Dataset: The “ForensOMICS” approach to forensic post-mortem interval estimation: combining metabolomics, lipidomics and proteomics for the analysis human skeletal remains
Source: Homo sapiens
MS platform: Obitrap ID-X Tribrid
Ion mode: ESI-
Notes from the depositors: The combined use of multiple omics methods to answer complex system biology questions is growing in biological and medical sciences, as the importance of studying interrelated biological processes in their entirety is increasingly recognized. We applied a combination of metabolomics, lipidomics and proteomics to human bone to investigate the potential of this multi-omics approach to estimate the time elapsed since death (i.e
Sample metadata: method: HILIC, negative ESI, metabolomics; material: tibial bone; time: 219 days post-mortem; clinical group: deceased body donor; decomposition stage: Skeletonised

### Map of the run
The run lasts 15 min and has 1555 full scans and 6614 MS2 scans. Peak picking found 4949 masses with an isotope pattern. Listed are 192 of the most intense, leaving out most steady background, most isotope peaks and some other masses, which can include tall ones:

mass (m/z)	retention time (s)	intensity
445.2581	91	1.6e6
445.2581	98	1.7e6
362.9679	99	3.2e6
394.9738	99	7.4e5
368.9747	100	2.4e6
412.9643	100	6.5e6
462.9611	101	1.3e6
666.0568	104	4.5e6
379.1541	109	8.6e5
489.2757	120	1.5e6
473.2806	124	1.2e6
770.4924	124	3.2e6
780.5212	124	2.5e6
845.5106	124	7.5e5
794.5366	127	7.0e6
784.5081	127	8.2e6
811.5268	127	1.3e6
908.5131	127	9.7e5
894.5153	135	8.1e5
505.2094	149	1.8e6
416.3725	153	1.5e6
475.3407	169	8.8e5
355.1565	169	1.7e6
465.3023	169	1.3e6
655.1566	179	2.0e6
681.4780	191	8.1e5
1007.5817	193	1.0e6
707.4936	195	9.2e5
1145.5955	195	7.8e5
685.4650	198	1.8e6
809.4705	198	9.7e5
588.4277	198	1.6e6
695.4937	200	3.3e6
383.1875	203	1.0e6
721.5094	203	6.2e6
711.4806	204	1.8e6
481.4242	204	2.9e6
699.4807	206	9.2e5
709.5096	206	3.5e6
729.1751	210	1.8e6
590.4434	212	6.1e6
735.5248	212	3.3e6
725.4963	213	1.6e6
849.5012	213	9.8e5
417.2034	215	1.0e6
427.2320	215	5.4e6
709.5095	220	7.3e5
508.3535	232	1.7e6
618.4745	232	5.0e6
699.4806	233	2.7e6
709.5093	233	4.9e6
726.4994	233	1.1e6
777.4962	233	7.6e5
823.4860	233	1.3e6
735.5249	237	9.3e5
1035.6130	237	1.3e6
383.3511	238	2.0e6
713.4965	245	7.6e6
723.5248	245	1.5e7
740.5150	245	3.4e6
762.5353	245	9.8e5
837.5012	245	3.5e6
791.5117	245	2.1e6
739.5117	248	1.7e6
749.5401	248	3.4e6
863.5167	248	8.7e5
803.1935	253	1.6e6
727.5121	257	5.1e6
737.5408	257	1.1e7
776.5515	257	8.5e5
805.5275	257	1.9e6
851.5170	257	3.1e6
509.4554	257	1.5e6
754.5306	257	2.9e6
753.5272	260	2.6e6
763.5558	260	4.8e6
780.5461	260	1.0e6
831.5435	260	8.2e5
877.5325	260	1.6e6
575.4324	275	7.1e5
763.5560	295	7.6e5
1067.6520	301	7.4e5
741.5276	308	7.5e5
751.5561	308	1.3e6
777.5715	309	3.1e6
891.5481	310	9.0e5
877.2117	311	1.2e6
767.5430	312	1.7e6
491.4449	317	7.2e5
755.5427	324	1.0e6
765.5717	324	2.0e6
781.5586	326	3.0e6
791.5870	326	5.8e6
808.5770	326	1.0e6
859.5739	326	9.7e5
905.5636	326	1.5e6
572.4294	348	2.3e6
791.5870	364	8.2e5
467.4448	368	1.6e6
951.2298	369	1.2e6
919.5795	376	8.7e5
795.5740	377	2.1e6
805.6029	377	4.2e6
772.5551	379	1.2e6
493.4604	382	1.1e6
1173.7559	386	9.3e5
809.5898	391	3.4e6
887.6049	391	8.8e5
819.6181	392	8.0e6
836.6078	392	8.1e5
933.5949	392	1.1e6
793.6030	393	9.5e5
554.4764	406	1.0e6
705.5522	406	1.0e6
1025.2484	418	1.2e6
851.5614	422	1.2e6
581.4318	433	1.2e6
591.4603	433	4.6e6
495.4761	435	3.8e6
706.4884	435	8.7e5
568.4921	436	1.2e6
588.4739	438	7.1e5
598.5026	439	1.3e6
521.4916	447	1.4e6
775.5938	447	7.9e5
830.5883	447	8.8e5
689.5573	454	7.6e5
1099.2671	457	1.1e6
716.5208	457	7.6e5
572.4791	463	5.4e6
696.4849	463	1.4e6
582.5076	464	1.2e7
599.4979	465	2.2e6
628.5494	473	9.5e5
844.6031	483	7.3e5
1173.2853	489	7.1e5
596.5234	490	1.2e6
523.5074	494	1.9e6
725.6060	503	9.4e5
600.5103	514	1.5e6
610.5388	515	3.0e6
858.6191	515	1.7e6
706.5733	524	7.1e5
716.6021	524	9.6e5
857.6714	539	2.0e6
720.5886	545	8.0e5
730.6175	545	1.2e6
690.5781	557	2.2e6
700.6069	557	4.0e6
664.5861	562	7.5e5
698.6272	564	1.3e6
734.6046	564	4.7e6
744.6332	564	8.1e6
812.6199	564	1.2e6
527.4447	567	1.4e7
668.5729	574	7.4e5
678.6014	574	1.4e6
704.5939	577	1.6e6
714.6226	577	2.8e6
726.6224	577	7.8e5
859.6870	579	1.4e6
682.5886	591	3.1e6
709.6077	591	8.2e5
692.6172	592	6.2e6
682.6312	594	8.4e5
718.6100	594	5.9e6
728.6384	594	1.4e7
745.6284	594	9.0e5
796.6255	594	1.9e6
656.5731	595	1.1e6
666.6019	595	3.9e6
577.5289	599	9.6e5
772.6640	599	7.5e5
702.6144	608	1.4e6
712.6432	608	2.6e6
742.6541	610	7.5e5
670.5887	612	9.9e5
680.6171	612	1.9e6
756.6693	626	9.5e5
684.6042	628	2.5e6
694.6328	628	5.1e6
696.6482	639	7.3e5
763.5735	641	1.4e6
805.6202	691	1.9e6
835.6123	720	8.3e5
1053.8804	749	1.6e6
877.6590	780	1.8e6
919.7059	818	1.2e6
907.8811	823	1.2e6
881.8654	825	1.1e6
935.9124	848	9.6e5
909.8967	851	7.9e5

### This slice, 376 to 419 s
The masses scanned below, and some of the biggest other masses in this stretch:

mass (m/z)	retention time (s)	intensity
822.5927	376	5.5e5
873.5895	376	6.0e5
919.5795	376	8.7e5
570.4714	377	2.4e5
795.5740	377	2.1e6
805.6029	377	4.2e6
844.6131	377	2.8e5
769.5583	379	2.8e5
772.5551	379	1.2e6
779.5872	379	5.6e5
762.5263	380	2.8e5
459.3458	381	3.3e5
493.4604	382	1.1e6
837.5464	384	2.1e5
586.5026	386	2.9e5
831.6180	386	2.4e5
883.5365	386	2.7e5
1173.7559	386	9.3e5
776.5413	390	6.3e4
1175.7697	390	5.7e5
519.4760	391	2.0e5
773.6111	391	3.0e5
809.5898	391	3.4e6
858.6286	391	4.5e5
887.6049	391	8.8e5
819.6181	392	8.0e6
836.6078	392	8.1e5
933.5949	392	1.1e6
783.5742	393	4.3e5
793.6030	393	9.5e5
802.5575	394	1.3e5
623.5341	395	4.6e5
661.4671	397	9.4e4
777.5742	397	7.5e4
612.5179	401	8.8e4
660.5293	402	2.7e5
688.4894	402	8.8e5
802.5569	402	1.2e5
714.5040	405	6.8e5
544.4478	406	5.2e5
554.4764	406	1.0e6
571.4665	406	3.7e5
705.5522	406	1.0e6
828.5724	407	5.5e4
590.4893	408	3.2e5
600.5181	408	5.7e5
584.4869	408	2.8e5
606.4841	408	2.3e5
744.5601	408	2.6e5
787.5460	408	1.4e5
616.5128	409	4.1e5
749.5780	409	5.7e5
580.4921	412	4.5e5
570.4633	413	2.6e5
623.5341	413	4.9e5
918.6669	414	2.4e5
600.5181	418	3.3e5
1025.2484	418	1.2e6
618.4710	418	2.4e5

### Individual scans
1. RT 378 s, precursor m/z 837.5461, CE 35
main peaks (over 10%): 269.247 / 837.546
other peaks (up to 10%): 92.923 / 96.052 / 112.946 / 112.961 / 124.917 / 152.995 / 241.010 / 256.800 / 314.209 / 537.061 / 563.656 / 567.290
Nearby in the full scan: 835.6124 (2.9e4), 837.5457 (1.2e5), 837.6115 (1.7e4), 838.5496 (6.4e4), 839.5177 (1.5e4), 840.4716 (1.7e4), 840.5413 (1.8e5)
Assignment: Lipid: PI 17:0_17:0 (C43H83O13P, [M-H]-).

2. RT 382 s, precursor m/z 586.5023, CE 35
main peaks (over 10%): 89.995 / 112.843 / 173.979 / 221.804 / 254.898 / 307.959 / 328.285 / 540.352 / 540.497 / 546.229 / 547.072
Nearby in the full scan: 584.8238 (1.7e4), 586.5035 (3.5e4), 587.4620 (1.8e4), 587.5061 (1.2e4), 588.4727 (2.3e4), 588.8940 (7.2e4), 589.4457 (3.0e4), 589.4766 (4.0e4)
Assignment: Fragments: 540.497 C33H66NO4-, 328.285 C19H38NO3-. Best ion formula, uncertain: C34H68NO6-. Some main peaks are unassigned, so the spectrum may be mixed.

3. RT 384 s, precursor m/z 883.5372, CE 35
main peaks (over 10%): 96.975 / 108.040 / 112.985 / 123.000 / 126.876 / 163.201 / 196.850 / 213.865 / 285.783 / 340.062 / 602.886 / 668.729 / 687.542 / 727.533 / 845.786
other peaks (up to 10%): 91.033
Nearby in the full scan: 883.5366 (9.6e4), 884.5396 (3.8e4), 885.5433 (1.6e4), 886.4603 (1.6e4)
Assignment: Best ion formula, uncertain: C47H80O13P-. This scan alone may not settle the call. Some main peaks are unassigned, so the spectrum may be mixed.

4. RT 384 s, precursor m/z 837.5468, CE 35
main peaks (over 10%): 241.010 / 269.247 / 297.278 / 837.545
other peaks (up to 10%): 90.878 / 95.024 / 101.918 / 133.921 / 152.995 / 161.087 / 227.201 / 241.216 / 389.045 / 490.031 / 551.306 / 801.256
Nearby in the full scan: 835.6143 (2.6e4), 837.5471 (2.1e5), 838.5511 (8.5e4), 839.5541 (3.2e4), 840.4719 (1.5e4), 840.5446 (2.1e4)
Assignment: Fragments are those of a phosphatidylinositol. Mass fits PI 34:0, C43H83O13P, as [M-H]-.

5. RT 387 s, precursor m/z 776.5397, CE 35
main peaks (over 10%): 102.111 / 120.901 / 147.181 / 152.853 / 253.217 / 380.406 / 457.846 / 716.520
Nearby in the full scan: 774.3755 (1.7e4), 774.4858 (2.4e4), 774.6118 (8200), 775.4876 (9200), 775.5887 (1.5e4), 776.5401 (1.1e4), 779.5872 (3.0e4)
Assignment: A weak lead: PE 34:1, C39H76NO8P, [M+CH3COO]-.

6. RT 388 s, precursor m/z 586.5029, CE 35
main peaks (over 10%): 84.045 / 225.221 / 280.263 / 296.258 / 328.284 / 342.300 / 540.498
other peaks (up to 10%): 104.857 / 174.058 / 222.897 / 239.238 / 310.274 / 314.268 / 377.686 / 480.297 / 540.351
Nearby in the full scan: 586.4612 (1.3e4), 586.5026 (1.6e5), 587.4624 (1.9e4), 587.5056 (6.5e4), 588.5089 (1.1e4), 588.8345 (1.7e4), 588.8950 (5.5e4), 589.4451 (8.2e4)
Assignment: Composition C34H68NO6-; not identified further. Class: Sphingolipids.

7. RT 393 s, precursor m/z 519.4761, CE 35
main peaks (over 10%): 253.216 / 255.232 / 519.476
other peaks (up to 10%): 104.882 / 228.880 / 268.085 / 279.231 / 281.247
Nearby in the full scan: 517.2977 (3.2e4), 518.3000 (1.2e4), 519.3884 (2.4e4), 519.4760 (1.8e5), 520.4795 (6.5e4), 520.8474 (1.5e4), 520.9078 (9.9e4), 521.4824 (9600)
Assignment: C34H63O3-; most likely C34H64O3 as [M-H]-. No structure assigned.
Structure candidates for C34H64O3 [M-H]-, most likely first: [(Z,12R)-12-hydroxyoctadec-9-enyl] (Z)-hexadec-9-enoate, CCCCCCC=CCCCCCCCC(=O)OCCCCCCCCC=CCC(O)CCCCCC: 0.20; [(Z)-hexadec-9-enoyl] octadecanoate, CCCCCCC=CCCCCCCCC(=O)OC(=O)CCCCCCCCCCCCCCCCC: 0.12; 16-hydroxyhexadecyl (9Z,12Z)-octadeca-9,12-dienoate, CCCCCC=CCC=CCCCCCCCC(=O)OCCCCCCCCCCCCCCCCO: 0.06; other: 0.62

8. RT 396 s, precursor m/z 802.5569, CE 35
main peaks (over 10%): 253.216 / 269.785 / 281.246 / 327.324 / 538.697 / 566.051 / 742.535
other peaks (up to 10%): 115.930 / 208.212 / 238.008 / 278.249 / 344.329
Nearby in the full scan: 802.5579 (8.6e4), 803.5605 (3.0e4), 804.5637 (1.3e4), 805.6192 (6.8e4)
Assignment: Peaks explained: 742.535 C41H77NO8P-, 281.246 C18H33O2-, 253.216 C16H29O2-. Lipid: PC 16:1_18:1 (C42H80NO8P, [M+HCOO]-). Double-bond positions are not determined.

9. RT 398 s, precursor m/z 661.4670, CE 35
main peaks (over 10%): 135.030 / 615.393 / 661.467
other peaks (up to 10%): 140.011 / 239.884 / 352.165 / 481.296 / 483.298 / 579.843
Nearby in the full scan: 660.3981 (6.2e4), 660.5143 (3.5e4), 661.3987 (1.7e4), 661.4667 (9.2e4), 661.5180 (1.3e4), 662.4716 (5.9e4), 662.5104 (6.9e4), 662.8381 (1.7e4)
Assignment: Best ion formula, uncertain: C37H64F3O6-. This ion alone may not settle the call.

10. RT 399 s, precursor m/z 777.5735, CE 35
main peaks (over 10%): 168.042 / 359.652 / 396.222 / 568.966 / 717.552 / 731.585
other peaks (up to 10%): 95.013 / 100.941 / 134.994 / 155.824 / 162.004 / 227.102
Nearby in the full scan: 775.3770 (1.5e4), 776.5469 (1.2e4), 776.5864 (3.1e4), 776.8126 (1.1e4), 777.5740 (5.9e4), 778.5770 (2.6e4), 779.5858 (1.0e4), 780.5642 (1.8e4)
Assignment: Peaks explained: 717.552 C39H78N2O7P-, 227.102 C10H15N2O4-, 168.042 C4H11NO4P-. Best ion formula, uncertain: C41H82N2O9P-.

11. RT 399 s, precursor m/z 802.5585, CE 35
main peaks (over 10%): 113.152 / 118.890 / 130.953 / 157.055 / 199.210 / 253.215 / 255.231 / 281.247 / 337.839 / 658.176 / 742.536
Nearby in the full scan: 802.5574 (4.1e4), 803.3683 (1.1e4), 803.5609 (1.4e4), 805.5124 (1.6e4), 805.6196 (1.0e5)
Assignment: Peaks explained: 742.536 C41H77NO8P-, 281.247 C18H33O2-, 253.215 C16H29O2-. [M+HCOO]- of PC 16:1_18:1, C42H80NO8P (rule-based lipid annotation).

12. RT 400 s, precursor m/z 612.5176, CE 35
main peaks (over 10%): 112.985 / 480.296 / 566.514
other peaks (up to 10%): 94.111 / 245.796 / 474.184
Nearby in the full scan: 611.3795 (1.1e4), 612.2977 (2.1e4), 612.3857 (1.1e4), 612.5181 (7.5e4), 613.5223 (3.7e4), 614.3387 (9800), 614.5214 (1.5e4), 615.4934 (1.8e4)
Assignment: Formula candidates: C36H70NO6- 0.22. Mass differences fit CH2O2 to 566.514.

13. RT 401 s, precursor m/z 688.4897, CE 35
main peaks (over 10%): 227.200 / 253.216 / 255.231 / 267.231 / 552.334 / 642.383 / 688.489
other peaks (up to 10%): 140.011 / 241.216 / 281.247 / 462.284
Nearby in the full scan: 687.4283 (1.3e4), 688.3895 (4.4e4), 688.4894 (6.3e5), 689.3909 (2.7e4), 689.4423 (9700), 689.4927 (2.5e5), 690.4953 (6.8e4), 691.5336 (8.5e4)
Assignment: Peaks explained: 255.231 C16H31O2-, 253.216 C16H29O2-, 227.200 C14H27O2-. PE 16:0_16:1, C37H72NO8P, [M-H]-; phosphatidylethanolamine by its class-specific fragments.

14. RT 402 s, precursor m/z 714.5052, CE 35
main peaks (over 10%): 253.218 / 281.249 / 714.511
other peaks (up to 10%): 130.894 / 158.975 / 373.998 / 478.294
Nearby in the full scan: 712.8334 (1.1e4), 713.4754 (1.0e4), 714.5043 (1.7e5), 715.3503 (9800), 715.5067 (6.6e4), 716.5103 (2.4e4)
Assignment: Fragments: 478.294 C23H45NO7P-, 281.249 C18H33O2-, 253.218 C16H29O2-. C39H73NO8P-; most likely C39H74NO8P as [M-H]-. No structure assigned. Class: Glycerophospholipids.

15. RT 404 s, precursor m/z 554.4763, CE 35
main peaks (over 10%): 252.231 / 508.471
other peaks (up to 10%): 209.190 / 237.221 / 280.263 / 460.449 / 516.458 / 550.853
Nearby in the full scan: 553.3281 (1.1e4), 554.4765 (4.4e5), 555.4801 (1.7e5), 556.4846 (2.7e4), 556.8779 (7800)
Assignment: Fragments: 508.471 C32H62NO3-, 252.231 C16H30NO-, 209.190 C14H25O-. Composition C33H64NO5-; not identified further. Class: Sphingolipids.

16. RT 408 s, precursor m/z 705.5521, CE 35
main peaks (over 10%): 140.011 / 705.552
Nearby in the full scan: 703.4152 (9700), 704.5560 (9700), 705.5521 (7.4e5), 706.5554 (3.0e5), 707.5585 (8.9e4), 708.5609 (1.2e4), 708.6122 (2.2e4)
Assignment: A weak lead: PE-Cer 36:0;O3, C38H79N2O7P, [M-H]-.

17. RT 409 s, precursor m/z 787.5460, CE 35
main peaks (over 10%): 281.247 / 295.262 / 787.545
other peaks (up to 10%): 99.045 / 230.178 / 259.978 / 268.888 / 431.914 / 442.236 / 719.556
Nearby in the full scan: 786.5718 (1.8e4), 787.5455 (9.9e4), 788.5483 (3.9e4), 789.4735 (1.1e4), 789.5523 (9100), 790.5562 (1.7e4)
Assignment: Best ion formula, uncertain: C43H80O10P-.

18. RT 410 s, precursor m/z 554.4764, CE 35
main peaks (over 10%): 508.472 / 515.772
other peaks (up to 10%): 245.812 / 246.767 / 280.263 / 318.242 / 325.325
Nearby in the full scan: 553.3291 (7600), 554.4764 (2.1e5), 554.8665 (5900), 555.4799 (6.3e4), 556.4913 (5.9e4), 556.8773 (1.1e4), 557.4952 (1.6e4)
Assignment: Assigned ions: 508.472 C32H62NO3-, 280.263 C18H34NO-. Best ion formula, uncertain: C33H64NO5-.

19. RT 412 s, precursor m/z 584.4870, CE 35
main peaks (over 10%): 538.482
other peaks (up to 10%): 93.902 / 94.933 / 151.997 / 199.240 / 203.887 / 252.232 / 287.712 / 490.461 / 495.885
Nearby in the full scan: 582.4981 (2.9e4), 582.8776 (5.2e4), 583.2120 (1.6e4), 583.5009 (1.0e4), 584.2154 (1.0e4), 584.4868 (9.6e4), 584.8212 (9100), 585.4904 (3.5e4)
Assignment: Best ion formula, uncertain: C34H66NO6-.

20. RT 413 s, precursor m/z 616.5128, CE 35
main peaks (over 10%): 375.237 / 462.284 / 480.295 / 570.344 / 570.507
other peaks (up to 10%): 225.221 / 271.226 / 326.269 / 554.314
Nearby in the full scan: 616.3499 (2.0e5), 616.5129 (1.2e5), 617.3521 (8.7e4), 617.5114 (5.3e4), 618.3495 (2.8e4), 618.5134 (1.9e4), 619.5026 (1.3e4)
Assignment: Composition C35H70NO7-; not identified further. Some main peaks are unassigned, so the spectrum may be mixed. The spectrum may be mixed.

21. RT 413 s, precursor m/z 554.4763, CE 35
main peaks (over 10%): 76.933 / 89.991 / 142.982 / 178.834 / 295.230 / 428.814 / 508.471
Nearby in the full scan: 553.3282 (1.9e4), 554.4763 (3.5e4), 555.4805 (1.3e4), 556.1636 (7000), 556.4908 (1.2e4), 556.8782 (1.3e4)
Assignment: Composition C33H64NO5-; not identified further. This scan alone may not settle the call. Some main peaks are unassigned, so the spectrum may be mixed.

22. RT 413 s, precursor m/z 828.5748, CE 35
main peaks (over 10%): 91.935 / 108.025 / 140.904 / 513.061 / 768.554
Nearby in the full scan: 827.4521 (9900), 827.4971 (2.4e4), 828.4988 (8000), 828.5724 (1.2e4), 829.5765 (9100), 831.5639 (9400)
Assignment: Likely the lipid PE 38:3 (C43H80NO8P, [M+CH3COO]-). Some main peaks are unassigned, so the spectrum may be mixed.

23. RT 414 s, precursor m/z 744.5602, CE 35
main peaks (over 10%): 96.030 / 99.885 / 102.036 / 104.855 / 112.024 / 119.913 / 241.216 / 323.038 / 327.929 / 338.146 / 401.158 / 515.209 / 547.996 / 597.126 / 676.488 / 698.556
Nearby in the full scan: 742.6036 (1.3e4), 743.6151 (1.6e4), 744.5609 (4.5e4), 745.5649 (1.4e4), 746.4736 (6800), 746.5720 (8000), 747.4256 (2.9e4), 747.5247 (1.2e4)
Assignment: Composition C41H78NO10-; not identified further. This scan alone may not settle the call.

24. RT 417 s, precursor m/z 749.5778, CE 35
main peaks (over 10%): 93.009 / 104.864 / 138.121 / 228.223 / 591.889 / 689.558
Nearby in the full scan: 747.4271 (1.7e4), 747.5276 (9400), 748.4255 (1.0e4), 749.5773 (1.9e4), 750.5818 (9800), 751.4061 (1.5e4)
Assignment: A weak lead: PE-Cer 36:0;O2, C38H79N2O6P, [M+CH3COO]-.

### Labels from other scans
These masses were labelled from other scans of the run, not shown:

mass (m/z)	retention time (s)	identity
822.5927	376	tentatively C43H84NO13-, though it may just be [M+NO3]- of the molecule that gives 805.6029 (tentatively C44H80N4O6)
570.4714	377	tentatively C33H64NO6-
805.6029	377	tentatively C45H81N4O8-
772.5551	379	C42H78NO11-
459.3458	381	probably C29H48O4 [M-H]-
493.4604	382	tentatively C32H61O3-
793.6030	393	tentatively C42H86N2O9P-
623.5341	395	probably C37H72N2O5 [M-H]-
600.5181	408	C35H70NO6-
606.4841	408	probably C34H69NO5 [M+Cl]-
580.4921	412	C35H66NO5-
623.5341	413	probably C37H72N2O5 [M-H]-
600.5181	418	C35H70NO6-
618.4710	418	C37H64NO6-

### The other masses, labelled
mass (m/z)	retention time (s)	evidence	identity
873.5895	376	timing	probably [M+HCOO+HCOONa]- of the molecule that gives 805.6029 (tentatively C44H80N4O6)
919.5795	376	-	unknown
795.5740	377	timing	probably [M+Cl]- of the molecule that gives 805.6029 (tentatively C44H80N4O6)
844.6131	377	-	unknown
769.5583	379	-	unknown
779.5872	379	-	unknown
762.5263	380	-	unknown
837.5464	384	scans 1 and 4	PI 17:0_17:0, C43H83O13P [M-H]-
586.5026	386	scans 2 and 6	tentatively C34H68NO6- (the spectrum may be mixed)
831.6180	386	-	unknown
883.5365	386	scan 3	tentatively C47H80O13P- (the spectrum may be mixed)
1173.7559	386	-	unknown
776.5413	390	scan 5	tentatively PE 34:1, C39H76NO8P [M+CH3COO]-
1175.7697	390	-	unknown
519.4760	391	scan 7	probably C34H64O3 [M-H]-
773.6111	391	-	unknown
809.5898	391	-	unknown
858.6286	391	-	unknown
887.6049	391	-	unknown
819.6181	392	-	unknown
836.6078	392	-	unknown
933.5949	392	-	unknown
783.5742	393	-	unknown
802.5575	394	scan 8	PC 16:1_18:1, C42H80NO8P [M+HCOO]-
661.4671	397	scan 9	tentatively C37H64F3O6-
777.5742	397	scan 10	tentatively C41H82N2O9P-
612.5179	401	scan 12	unknown
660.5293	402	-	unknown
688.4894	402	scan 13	PE 16:0_16:1, C37H72NO8P [M-H]-
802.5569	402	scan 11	PC 16:1_18:1, C42H80NO8P [M+HCOO]-
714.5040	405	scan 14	probably C39H74NO8P [M-H]-
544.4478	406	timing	probably [M+Cl]- of the molecule that gives 554.4764 (C32H63NO3)
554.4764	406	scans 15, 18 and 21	C33H64NO5-, which with 544.4478 and 571.4665 fits [M+HCOO]- of C32H63NO3
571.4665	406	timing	probably [M+NO3]- of the molecule that gives 554.4764 (C32H63NO3)
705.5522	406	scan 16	tentatively PE-Cer 36:0;O3, C38H79N2O7P [M-H]-
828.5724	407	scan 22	likely PE 38:3, C43H80NO8P [M+CH3COO]- (the spectrum may be mixed)
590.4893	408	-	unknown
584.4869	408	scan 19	tentatively C34H66NO6-
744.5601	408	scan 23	probably C41H78NO10-
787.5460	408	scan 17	tentatively C43H80O10P-
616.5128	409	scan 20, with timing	probably [M+HCOO]- of the molecule that gives 606.4841 (C34H69NO5)
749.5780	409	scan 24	tentatively PE-Cer 36:0;O2, C38H79N2O6P [M+CH3COO]-
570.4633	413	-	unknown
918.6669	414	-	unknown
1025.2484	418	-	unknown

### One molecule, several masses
- At 377 s, 3 masses probably come from one molecule, C44H80N4O6: 805.6029 [M+HCOO]-, 795.5740 [M+Cl]- and 873.5895 [M+HCOO+HCOONa]-.
- At 406 s, 3 masses probably come from one molecule, C32H63NO3: 554.4764 [M+HCOO]-, 544.4478 [M+Cl]- and 571.4665 [M+NO3]-.
- At 408 s, 2 masses probably come from one molecule, C34H69NO5: 606.4841 [M+Cl]- and 616.5128 [M+HCOO]-.